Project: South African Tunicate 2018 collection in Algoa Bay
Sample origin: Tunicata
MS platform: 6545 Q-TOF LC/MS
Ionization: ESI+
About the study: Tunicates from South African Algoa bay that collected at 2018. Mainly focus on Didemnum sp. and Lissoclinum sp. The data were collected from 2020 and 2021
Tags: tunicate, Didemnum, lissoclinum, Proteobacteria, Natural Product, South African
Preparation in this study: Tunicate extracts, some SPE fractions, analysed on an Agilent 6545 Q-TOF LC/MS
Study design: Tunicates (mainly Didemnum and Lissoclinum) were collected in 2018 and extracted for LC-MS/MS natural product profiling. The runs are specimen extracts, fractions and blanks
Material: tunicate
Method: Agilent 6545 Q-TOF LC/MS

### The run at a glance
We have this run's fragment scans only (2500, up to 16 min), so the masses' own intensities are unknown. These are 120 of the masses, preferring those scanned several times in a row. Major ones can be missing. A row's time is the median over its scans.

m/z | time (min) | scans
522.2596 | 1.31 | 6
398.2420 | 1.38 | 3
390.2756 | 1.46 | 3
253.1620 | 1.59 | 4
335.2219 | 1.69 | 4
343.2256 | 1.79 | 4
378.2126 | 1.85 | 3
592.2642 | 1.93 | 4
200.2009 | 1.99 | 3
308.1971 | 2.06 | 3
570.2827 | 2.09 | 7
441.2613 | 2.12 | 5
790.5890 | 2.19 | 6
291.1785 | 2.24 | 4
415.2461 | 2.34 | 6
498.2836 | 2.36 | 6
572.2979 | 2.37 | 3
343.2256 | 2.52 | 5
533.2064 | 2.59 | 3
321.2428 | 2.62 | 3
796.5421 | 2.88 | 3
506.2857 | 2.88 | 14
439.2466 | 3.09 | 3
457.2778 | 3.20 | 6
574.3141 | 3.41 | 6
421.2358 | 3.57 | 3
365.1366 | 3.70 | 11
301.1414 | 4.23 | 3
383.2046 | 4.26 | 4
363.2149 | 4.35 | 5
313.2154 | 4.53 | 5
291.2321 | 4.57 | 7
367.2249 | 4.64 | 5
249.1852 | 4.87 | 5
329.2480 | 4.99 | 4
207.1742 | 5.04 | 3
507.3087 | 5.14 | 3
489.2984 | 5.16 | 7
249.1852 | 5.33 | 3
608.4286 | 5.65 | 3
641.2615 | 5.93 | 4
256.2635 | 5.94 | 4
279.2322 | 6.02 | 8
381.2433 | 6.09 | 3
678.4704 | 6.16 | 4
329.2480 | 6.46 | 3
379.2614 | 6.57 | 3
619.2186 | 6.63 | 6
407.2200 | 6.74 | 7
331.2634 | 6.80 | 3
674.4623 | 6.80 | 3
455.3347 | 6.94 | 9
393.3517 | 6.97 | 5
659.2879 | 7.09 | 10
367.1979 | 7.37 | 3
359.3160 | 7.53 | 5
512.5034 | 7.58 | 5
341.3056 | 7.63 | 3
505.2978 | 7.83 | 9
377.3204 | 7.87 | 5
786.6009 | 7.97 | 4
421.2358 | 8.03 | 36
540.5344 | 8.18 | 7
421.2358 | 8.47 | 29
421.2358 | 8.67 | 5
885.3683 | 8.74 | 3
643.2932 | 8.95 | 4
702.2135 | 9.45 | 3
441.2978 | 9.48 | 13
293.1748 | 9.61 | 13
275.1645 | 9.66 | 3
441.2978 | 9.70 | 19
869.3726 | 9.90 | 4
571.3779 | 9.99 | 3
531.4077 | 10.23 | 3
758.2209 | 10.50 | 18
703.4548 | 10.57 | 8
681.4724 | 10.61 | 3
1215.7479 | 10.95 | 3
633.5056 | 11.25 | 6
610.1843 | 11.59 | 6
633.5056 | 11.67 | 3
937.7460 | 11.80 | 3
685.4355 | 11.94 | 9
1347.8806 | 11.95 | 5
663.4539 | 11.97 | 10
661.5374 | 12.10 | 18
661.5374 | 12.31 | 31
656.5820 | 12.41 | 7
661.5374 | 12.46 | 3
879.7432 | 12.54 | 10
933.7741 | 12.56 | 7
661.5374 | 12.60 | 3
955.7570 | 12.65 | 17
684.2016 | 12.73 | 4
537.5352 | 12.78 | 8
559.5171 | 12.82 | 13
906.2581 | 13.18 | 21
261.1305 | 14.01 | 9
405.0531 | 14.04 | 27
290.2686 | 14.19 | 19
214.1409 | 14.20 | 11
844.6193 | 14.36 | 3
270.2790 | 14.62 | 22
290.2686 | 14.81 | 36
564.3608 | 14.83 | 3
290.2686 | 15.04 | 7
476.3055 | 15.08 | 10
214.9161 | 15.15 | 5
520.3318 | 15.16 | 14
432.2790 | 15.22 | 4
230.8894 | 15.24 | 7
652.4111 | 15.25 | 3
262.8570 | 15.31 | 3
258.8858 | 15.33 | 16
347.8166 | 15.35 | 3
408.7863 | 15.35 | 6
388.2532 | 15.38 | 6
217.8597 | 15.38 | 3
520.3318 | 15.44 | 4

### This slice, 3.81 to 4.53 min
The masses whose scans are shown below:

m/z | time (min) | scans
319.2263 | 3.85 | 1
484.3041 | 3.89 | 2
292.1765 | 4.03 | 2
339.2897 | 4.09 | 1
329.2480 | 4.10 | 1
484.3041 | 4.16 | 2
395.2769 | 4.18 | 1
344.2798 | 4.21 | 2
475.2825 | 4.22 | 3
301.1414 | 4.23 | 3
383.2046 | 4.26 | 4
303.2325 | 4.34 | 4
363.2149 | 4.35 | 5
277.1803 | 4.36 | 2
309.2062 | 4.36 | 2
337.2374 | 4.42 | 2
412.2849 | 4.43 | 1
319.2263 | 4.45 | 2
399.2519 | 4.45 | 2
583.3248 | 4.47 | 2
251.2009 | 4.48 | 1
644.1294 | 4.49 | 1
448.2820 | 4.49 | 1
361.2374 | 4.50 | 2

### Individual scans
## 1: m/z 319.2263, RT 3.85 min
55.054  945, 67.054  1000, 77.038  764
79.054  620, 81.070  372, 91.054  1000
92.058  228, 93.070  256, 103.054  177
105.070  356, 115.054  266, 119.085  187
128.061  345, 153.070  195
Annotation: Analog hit: Dihydrotestosterone | CC12CCC3C(CCC4CC(=O)CCC43C)C1CCC2O | [M+H]+ | delta +27.9949 | +CO. Ion C20H31O3+, neutral C20H30O3. The scaffold is a hypothesis.
Peak formulas, by exact mass:
- m/z 55.054 C4H7+
- m/z 67.054 C5H7+
- m/z 77.038 C6H5+
- m/z 79.054 C6H7+
- m/z 81.070 C6H9+
- m/z 91.054 C7H7+
- m/z 93.070 C7H9+
- m/z 103.054 C8H7+
- m/z 105.070 C8H9+
- m/z 115.054 C9H7+
- m/z 119.085 C9H11+
- m/z 128.061 C10H8+•

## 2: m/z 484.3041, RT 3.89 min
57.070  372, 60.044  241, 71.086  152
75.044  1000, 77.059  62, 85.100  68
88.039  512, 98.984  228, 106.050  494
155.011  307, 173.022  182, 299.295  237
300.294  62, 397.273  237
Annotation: [M+H]+ of LPS O-16:0, C22H46NO8P.
Peak formulas, by exact mass:
- m/z 57.070 C4H9+
- m/z 60.044 C2H6NO+
- m/z 71.086 C5H11+
- m/z 75.044 C3H7O2+
- m/z 88.039 C3H6NO2+
- m/z 98.984 H4O4P+
- m/z 106.050 C3H8NO3+
- m/z 155.011 C3H8O5P+
- m/z 299.295 C19H39O2+
- m/z 397.273 C19H42O6P+ (loss of C3H5NO2)

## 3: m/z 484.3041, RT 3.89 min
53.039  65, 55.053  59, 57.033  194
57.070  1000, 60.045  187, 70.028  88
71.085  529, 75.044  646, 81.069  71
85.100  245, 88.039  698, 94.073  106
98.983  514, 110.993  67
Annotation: Likely the lipid LPS O-16:0 (C22H46NO8P, [M+H]+).
Peak formulas, by exact mass:
- m/z 53.039 C4H5+
- m/z 57.033 C3H5O+
- m/z 57.070 C4H9+
- m/z 60.045 C2H6NO+
- m/z 70.028 C3H4NO+
- m/z 71.085 C5H11+
- m/z 75.044 C3H7O2+
- m/z 81.069 C6H9+
- m/z 85.100 C6H13+
- m/z 88.039 C3H6NO2+
- m/z 98.983 H4O4P+

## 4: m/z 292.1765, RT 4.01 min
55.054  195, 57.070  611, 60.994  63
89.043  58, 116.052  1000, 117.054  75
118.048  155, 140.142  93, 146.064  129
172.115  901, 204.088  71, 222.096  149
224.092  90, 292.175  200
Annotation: Small ions: 57.070 C4H9+, 55.054 C4H7+. Formula: undetermined. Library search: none.

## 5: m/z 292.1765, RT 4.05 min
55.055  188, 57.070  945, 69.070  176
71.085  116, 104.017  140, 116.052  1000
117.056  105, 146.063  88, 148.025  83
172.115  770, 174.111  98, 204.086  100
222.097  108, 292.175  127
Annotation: Small ions: 71.085 C5H11+, 69.070 C5H9+, 57.070 C4H9+, 55.055 C4H7+. Formula: undetermined. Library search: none.

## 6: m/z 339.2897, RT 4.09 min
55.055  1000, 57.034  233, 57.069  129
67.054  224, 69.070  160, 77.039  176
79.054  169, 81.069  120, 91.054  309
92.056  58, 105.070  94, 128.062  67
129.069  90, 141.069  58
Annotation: C21H39O3+; most likely C21H38O3 as [M+H]+. No structure assigned.
Ranked candidates for C21H38O3 [M+H]+:
- Glycidyl oleate, CCCCCCCCC=CCCCCCCCC(=O)OCC1CO1 (28%)
- not listed (72%)
Peak formulas, by exact mass:
- m/z 55.055 C4H7+
- m/z 57.034 C3H5O+
- m/z 57.069 C4H9+
- m/z 67.054 C5H7+
- m/z 69.070 C5H9+
- m/z 77.039 C6H5+
- m/z 79.054 C6H7+
- m/z 81.069 C6H9+
- m/z 91.054 C7H7+
- m/z 105.070 C8H9+
- m/z 129.069 C10H9+

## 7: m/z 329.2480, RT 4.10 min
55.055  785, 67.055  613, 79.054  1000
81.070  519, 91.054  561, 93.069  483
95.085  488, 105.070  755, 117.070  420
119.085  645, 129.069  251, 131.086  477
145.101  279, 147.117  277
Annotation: Ion formula C22H33O2+; adduct and structure open.
Peak formulas, by exact mass:
- m/z 55.055 C4H7+
- m/z 67.055 C5H7+
- m/z 79.054 C6H7+
- m/z 81.070 C6H9+
- m/z 91.054 C7H7+
- m/z 93.069 C7H9+
- m/z 95.085 C7H11+
- m/z 105.070 C8H9+
- m/z 117.070 C9H9+
- m/z 119.085 C9H11+
- m/z 129.069 C10H9+
- m/z 131.086 C10H11+
- m/z 145.101 C11H13+
- m/z 147.117 C11H15+

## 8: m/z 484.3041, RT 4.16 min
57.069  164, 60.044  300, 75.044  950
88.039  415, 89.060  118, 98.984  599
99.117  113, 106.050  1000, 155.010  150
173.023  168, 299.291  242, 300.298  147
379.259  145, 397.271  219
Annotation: [M+H]+ of LPS O-16:0, C22H46NO8P.
Peak formulas, by exact mass:
- m/z 57.069 C4H9+
- m/z 60.044 C2H6NO+
- m/z 75.044 C3H7O2+
- m/z 88.039 C3H6NO2+
- m/z 89.060 C4H9O2+
- m/z 98.984 H4O4P+
- m/z 99.117 C7H15+
- m/z 106.050 C3H8NO3+
- m/z 155.010 C3H8O5P+
- m/z 379.259 C19H40O5P+
- m/z 397.271 C19H42O6P+ (loss of C3H5NO2)

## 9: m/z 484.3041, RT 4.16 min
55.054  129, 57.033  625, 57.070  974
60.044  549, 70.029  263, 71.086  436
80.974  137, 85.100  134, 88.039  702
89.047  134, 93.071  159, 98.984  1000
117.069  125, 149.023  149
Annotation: Likely the lipid LPS O-16:0 (C22H46NO8P, [M+H]+).
Peak formulas, by exact mass:
- m/z 55.054 C4H7+
- m/z 57.033 C3H5O+
- m/z 57.070 C4H9+
- m/z 60.044 C2H6NO+
- m/z 70.029 C3H4NO+
- m/z 71.086 C5H11+
- m/z 80.974 H2O3P+
- m/z 88.039 C3H6NO2+
- m/z 93.071 C7H9+
- m/z 98.984 H4O4P+
- m/z 117.069 C9H9+
- m/z 149.023 C8H5O3+

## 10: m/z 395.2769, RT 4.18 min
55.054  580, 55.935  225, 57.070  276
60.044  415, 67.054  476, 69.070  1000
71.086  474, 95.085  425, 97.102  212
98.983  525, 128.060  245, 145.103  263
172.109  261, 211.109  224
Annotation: Small ions: 97.102 C7H13+, 95.085 C7H11+, 71.086 C5H11+, 69.070 C5H9+, 67.054 C5H7+, 60.044 C2H6NO+, 57.070 C4H9+, 55.054 C4H7+. Formula: undetermined. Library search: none.

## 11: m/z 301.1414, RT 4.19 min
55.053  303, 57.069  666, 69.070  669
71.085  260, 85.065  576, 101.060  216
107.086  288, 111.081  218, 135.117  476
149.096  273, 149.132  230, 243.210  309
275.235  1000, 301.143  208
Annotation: Ion formula probably C16H22NaO4+.
Peak formulas, by exact mass:
- m/z 55.053 C4H7+
- m/z 57.069 C4H9+
- m/z 69.070 C5H9+
- m/z 71.085 C5H11+
- m/z 85.065 C5H9O+
- m/z 101.060 C5H9O2+
- m/z 107.086 C8H11+
- m/z 111.081 C7H11O+
- m/z 135.117 C10H15+
- m/z 149.096 C10H13O+
- m/z 149.132 C11H17+
- m/z 301.143 precursor

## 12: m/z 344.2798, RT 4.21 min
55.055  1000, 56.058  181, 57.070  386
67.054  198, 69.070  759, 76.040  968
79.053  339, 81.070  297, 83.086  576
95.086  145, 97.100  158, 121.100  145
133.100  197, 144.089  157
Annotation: Ion formula C19H38NO4+; adduct and structure open.
Peak formulas, by exact mass:
- m/z 55.055 C4H7+
- m/z 57.070 C4H9+
- m/z 67.054 C5H7+
- m/z 69.070 C5H9+
- m/z 76.040 C2H6NO2+
- m/z 79.053 C6H7+
- m/z 81.070 C6H9+
- m/z 83.086 C6H11+
- m/z 95.086 C7H11+
- m/z 121.100 C9H13+

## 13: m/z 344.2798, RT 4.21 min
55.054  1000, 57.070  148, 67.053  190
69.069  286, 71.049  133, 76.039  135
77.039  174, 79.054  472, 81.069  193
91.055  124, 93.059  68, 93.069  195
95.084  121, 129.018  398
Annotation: Ion formula C19H38NO4+; adduct and structure open.
Peak formulas, by exact mass:
- m/z 55.054 C4H7+
- m/z 57.070 C4H9+
- m/z 67.053 C5H7+
- m/z 69.069 C5H9+
- m/z 71.049 C4H7O+
- m/z 76.039 C2H6NO2+
- m/z 77.039 C6H5+
- m/z 79.054 C6H7+
- m/z 81.069 C6H9+
- m/z 91.055 C7H7+
- m/z 93.069 C7H9+
- m/z 129.018 C5H5O4+

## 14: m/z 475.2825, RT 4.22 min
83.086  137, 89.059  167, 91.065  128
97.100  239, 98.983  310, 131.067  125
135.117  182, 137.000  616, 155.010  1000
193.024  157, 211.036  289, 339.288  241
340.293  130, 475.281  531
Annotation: Ion formula probably C24H44O7P+.
Peak formulas, by exact mass:
- m/z 83.086 C6H11+
- m/z 97.100 C7H13+
- m/z 135.117 C10H15+
- m/z 137.000 C3H6O4P+
- m/z 155.010 C3H8O5P+
- m/z 211.036 C6H12O6P+
- m/z 339.288 C21H39O3+
- m/z 475.281 precursor

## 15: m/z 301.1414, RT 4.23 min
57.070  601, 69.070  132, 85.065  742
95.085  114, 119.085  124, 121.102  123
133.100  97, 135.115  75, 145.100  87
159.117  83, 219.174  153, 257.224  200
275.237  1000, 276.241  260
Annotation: Ion formula probably C16H22NaO4+.
Peak formulas, by exact mass:
- m/z 57.070 C4H9+
- m/z 69.070 C5H9+
- m/z 85.065 C5H9O+
- m/z 95.085 C7H11+
- m/z 119.085 C9H11+
- m/z 121.102 C9H13+
- m/z 133.100 C10H13+
- m/z 145.100 C11H13+
- m/z 159.117 C12H15+

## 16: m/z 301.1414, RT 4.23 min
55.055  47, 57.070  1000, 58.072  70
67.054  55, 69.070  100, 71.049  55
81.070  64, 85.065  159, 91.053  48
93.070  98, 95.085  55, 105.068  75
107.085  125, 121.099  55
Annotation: C16H22NaO4+; most likely C16H22O4 as [M+Na]+. No structure assigned.
Peak formulas, by exact mass:
- m/z 55.055 C4H7+
- m/z 57.070 C4H9+
- m/z 67.054 C5H7+
- m/z 69.070 C5H9+
- m/z 71.049 C4H7O+
- m/z 81.070 C6H9+
- m/z 85.065 C5H9O+
- m/z 91.053 C7H7+
- m/z 93.070 C7H9+
- m/z 95.085 C7H11+
- m/z 107.085 C8H11+

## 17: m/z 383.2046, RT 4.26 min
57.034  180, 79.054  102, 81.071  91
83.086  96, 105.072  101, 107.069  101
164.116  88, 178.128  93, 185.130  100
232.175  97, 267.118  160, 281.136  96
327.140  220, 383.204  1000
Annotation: [M+Na]+ of C18H32O7; best candidate, uncertain: Tributyl citrate, CCCCOC(=O)CC(O)(CC(=O)OCCCC)C(=O)OCCCC.

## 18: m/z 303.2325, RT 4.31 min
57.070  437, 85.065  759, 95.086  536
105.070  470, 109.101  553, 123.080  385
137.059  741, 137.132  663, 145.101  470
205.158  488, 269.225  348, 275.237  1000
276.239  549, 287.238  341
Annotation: Ion formula C20H31O2+; adduct and structure open.
Peak formulas, by exact mass:
- m/z 57.070 C4H9+
- m/z 85.065 C5H9O+
- m/z 95.086 C7H11+
- m/z 105.070 C8H9+
- m/z 109.101 C8H13+
- m/z 123.080 C8H11O+
- m/z 137.059 C8H9O2+
- m/z 137.132 C10H17+
- m/z 145.101 C11H13+
- m/z 205.158 C14H21O+ (loss of C6H10O)
- m/z 275.237 C19H31O+ (loss of CO)

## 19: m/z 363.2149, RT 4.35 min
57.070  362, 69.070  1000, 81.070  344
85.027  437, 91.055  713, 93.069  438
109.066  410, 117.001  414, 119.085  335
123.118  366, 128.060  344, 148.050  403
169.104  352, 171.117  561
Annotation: Small ions: 171.117 C13H15+, 119.085 C9H11+, 91.055 C7H7+, 81.070 C6H9+, 69.070 C5H9+, 57.070 C4H9+. Possible markers: 91.055 (benzyl or tropylium). Formula: undetermined. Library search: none.

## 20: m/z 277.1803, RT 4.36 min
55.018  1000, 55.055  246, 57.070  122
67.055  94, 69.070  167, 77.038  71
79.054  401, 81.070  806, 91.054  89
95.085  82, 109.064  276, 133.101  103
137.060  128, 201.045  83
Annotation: Ion formula C17H25O3+; adduct and structure open.
Peak formulas, by exact mass:
- m/z 55.018 C3H3O+
- m/z 55.055 C4H7+
- m/z 57.070 C4H9+
- m/z 67.055 C5H7+
- m/z 69.070 C5H9+
- m/z 77.038 C6H5+
- m/z 79.054 C6H7+
- m/z 81.070 C6H9+
- m/z 91.054 C7H7+
- m/z 95.085 C7H11+
- m/z 109.064 C7H9O+
- m/z 133.101 C10H13+
- m/z 137.060 C8H9O2+

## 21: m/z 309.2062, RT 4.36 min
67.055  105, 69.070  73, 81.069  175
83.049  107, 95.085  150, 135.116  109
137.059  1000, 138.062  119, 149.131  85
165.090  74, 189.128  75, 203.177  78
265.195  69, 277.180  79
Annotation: Ion formula C18H29O4+; adduct and structure open.
Ranked candidates for C18H28O4 [M+H]+:
- 5-O-Methylembelin, CCCCCCCCCCCC1=C(O)C(=O)C=C(OC)C1=O (23%)
- 2-(3,4-dihydroxyphenyl)ethyl decanoate, CCCCCCCCCC(=O)OCCc1ccc(O)c(O)c1 (5%)
- dihydroferulic acid octyl ester, CCCCCCCCOC(=O)CCc1ccc(O)c(OC)c1 (4%)
- not listed (68%)
Peak formulas, by exact mass:
- m/z 67.055 C5H7+
- m/z 69.070 C5H9+
- m/z 81.069 C6H9+
- m/z 83.049 C5H7O+
- m/z 95.085 C7H11+
- m/z 135.116 C10H15+
- m/z 137.059 C8H9O2+
- m/z 165.090 C10H13O2+
- m/z 189.128 C13H17O+
- m/z 277.180 C17H25O3+ (loss of CH4O)

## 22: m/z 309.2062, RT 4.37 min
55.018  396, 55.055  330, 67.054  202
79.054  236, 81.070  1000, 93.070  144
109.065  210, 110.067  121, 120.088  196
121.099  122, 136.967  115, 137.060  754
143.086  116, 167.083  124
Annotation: Ion formula C18H29O4+; adduct and structure open.
Peak formulas, by exact mass:
- m/z 55.018 C3H3O+
- m/z 55.055 C4H7+
- m/z 67.054 C5H7+
- m/z 79.054 C6H7+
- m/z 81.070 C6H9+
- m/z 93.070 C7H9+
- m/z 109.065 C7H9O+
- m/z 137.060 C8H9O2+
- m/z 143.086 C11H11+

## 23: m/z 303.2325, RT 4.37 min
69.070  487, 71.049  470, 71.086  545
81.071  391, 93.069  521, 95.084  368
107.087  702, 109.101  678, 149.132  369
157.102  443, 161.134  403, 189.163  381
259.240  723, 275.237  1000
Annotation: Ion formula C20H31O2+; adduct and structure open.
Peak formulas, by exact mass:
- m/z 69.070 C5H9+
- m/z 71.049 C4H7O+
- m/z 71.086 C5H11+
- m/z 81.071 C6H9+
- m/z 93.069 C7H9+
- m/z 109.101 C8H13+
- m/z 149.132 C11H17+
- m/z 157.102 C12H13+
- m/z 189.163 C14H21+
- m/z 259.240 C19H31+ (loss of CO2)
- m/z 275.237 C19H31O+ (loss of CO)

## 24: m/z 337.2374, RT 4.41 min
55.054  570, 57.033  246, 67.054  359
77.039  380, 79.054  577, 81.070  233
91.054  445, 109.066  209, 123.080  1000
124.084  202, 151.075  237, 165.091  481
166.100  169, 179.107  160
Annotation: C20H33O4+; most likely C20H32O4 as [M+H]+. No structure assigned.
Peak formulas, by exact mass:
- m/z 55.054 C4H7+
- m/z 57.033 C3H5O+
- m/z 67.054 C5H7+
- m/z 77.039 C6H5+
- m/z 79.054 C6H7+
- m/z 81.070 C6H9+
- m/z 91.054 C7H7+
- m/z 123.080 C8H11O+
- m/z 151.075 C9H11O2+
- m/z 165.091 C10H13O2+
- m/z 166.100 C10H14O2+•
- m/z 179.107 C11H15O2+

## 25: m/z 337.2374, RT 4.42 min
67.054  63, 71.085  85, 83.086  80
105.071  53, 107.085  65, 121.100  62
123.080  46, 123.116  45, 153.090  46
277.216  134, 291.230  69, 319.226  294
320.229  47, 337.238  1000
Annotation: Ion formula C20H33O4+; adduct and structure open.
Peak formulas, by exact mass:
- m/z 67.054 C5H7+
- m/z 71.085 C5H11+
- m/z 83.086 C6H11+
- m/z 107.085 C8H11+
- m/z 123.080 C8H11O+
- m/z 123.116 C9H15+
- m/z 153.090 C9H13O2+
- m/z 277.216 C18H29O2+ (loss of C2H4O2)
- m/z 319.226 C20H31O3+ (loss of H2O)
- m/z 337.238 precursor

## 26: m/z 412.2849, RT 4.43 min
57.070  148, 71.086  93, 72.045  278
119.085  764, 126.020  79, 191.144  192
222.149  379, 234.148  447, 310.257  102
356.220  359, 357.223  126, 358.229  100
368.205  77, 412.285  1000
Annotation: C26H38NO3+; most likely C26H37NO3 as [M+H]+. No structure assigned.
Ranked candidates for C26H37NO3 [M+H]+:
- 1-[12-(4-ethylphenyl)dodecoxy]-2-nitrobenzene, CCc1ccc(CCCCCCCCCCCCOc2ccccc2[N+](=O)[O-])cc1 (29%)
- not listed (71%)
Peak formulas, by exact mass:
- m/z 57.070 C4H9+
- m/z 71.086 C5H11+
- m/z 72.045 C3H6NO+
- m/z 119.085 C9H11+
- m/z 191.144 C13H19O+
- m/z 222.149 C13H20NO2+
- m/z 234.148 C14H20NO2+
- m/z 356.220 C22H30NO3+ (loss of C4H8)
- m/z 358.229 C26H30O+•
- m/z 412.285 precursor

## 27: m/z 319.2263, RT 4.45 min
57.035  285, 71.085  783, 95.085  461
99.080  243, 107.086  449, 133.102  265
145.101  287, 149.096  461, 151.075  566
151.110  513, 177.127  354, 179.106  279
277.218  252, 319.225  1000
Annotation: Ion formula C20H31O3+; adduct and structure open.
Peak formulas, by exact mass:
- m/z 71.085 C5H11+
- m/z 95.085 C7H11+
- m/z 99.080 C6H11O+
- m/z 107.086 C8H11+
- m/z 133.102 C10H13+
- m/z 145.101 C11H13+
- m/z 149.096 C10H13O+
- m/z 151.075 C9H11O2+
- m/z 177.127 C12H17O+
- m/z 179.106 C11H15O2+
- m/z 319.225 precursor

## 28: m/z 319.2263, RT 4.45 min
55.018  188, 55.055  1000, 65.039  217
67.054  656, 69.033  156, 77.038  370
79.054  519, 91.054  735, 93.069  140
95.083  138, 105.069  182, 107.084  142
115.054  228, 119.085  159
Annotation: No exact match. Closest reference: Mibolerone, CC1CC2=CC(=O)CCC2C2CCC3(C)C(CCC3(C)O)C12 ([M+H]+ 303.2319), shifted by +15.9949 (+O). That gives C20H30O3 ([M+H]+). Most simply an extra oxygen (hydroxylated or oxidized form), position undetermined. The formula is firmer than the structure.
Peak formulas, by exact mass:
- m/z 55.055 C4H7+
- m/z 65.039 C5H5+
- m/z 67.054 C5H7+
- m/z 69.033 C4H5O+
- m/z 77.038 C6H5+
- m/z 79.054 C6H7+
- m/z 91.054 C7H7+
- m/z 105.069 C8H9+
- m/z 115.054 C9H7+
- m/z 119.085 C9H11+

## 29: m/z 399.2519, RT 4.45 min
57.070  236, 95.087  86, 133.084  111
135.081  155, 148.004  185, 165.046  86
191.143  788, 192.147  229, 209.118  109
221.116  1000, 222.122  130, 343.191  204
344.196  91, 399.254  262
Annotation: Ion formula probably C25H35O4+.
Peak formulas, by exact mass:
- m/z 57.070 C4H9+
- m/z 135.081 C9H11O+
- m/z 191.143 C13H19O+
- m/z 209.118 C12H17O3+
- m/z 221.116 C13H17O3+
- m/z 343.191 C21H27O4+ (loss of C4H8)
- m/z 399.254 precursor

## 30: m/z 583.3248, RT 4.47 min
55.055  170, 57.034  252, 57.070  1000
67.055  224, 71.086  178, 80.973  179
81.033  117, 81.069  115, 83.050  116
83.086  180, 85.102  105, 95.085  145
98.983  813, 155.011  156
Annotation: Likely the lipid LPI 18:0 (C27H53O12P, [M+H-H2O]+). A better scan would help confirm this.
Peak formulas, by exact mass:
- m/z 55.055 C4H7+
- m/z 57.034 C3H5O+
- m/z 57.070 C4H9+
- m/z 67.055 C5H7+
- m/z 71.086 C5H11+
- m/z 80.973 H2O3P+
- m/z 81.033 C5H5O+
- m/z 81.069 C6H9+
- m/z 83.050 C5H7O+
- m/z 83.086 C6H11+
- m/z 85.102 C6H13+
- m/z 95.085 C7H11+
- m/z 98.983 H4O4P+
- m/z 155.011 C3H8O5P+

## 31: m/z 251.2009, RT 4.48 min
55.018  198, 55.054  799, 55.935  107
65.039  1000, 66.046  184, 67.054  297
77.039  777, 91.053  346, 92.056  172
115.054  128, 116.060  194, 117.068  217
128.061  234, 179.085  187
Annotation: C16H27O2+; most likely C16H26O2 as [M+H]+. No structure assigned.
Peak formulas, by exact mass:
- m/z 55.018 C3H3O+
- m/z 55.054 C4H7+
- m/z 65.039 C5H5+
- m/z 67.054 C5H7+
- m/z 77.039 C6H5+
- m/z 115.054 C9H7+

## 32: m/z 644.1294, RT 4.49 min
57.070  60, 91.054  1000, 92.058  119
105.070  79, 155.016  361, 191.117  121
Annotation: Small ions: 105.070 C8H9+, 91.054 C7H7+, 57.070 C4H9+. Possible markers: 91.054 (benzyl or tropylium). Formula: undetermined. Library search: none.

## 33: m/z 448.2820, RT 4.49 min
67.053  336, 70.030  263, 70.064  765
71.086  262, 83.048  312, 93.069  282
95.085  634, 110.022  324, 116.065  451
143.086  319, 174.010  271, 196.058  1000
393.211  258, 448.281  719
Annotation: Small ions: 143.086 C11H11+, 95.085 C7H11+, 71.086 C5H11+, 70.064 C4H8N+, 67.053 C5H7+. Possible markers: 70.064 (proline immonium). Formula: undetermined. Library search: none.

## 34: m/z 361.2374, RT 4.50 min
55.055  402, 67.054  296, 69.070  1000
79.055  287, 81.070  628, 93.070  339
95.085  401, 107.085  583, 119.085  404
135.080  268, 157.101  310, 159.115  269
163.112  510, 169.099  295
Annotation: Ion formula C22H33O4+; adduct and structure open.
Peak formulas, by exact mass:
- m/z 55.055 C4H7+
- m/z 67.054 C5H7+
- m/z 69.070 C5H9+
- m/z 79.055 C6H7+
- m/z 81.070 C6H9+
- m/z 93.070 C7H9+
- m/z 95.085 C7H11+
- m/z 107.085 C8H11+
- m/z 119.085 C9H11+
- m/z 135.080 C9H11O+
- m/z 157.101 C12H13+
- m/z 163.112 C11H15O+

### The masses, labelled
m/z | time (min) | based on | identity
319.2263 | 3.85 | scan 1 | probably C20H30O3 [M+H]+
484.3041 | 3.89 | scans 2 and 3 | LPS O-16:0, C22H46NO8P [M+H]+
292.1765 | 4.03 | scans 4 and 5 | no label
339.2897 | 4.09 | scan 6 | probably C21H38O3 [M+H]+
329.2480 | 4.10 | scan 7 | C22H33O2+
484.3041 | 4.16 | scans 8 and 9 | LPS O-16:0, C22H46NO8P [M+H]+
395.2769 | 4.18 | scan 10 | no label
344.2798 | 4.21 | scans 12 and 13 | C19H38NO4+
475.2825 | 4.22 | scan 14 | tentatively C24H44O7P+
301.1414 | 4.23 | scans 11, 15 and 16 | probably C16H22O4 [M+Na]+
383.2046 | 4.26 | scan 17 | tentatively Tributyl citrate, C18H32O7 [M+Na]+, usually a lab contaminant
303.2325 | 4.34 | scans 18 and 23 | C20H31O2+
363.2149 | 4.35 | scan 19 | no label
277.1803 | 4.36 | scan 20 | C17H25O3+
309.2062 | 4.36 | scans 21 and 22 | C18H29O4+
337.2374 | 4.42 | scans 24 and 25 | probably C20H32O4 [M+H]+
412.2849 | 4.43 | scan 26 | probably C26H37NO3 [M+H]+
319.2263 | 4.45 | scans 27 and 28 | probably C20H30O3 [M+H]+
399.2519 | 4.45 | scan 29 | tentatively C25H35O4+
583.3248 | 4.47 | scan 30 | likely LPI 18:0, C27H53O12P [M+H-H2O]+
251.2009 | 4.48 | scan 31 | probably C16H26O2 [M+H]+
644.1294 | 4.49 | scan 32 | no label
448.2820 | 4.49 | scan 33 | no label
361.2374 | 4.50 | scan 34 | C22H33O4+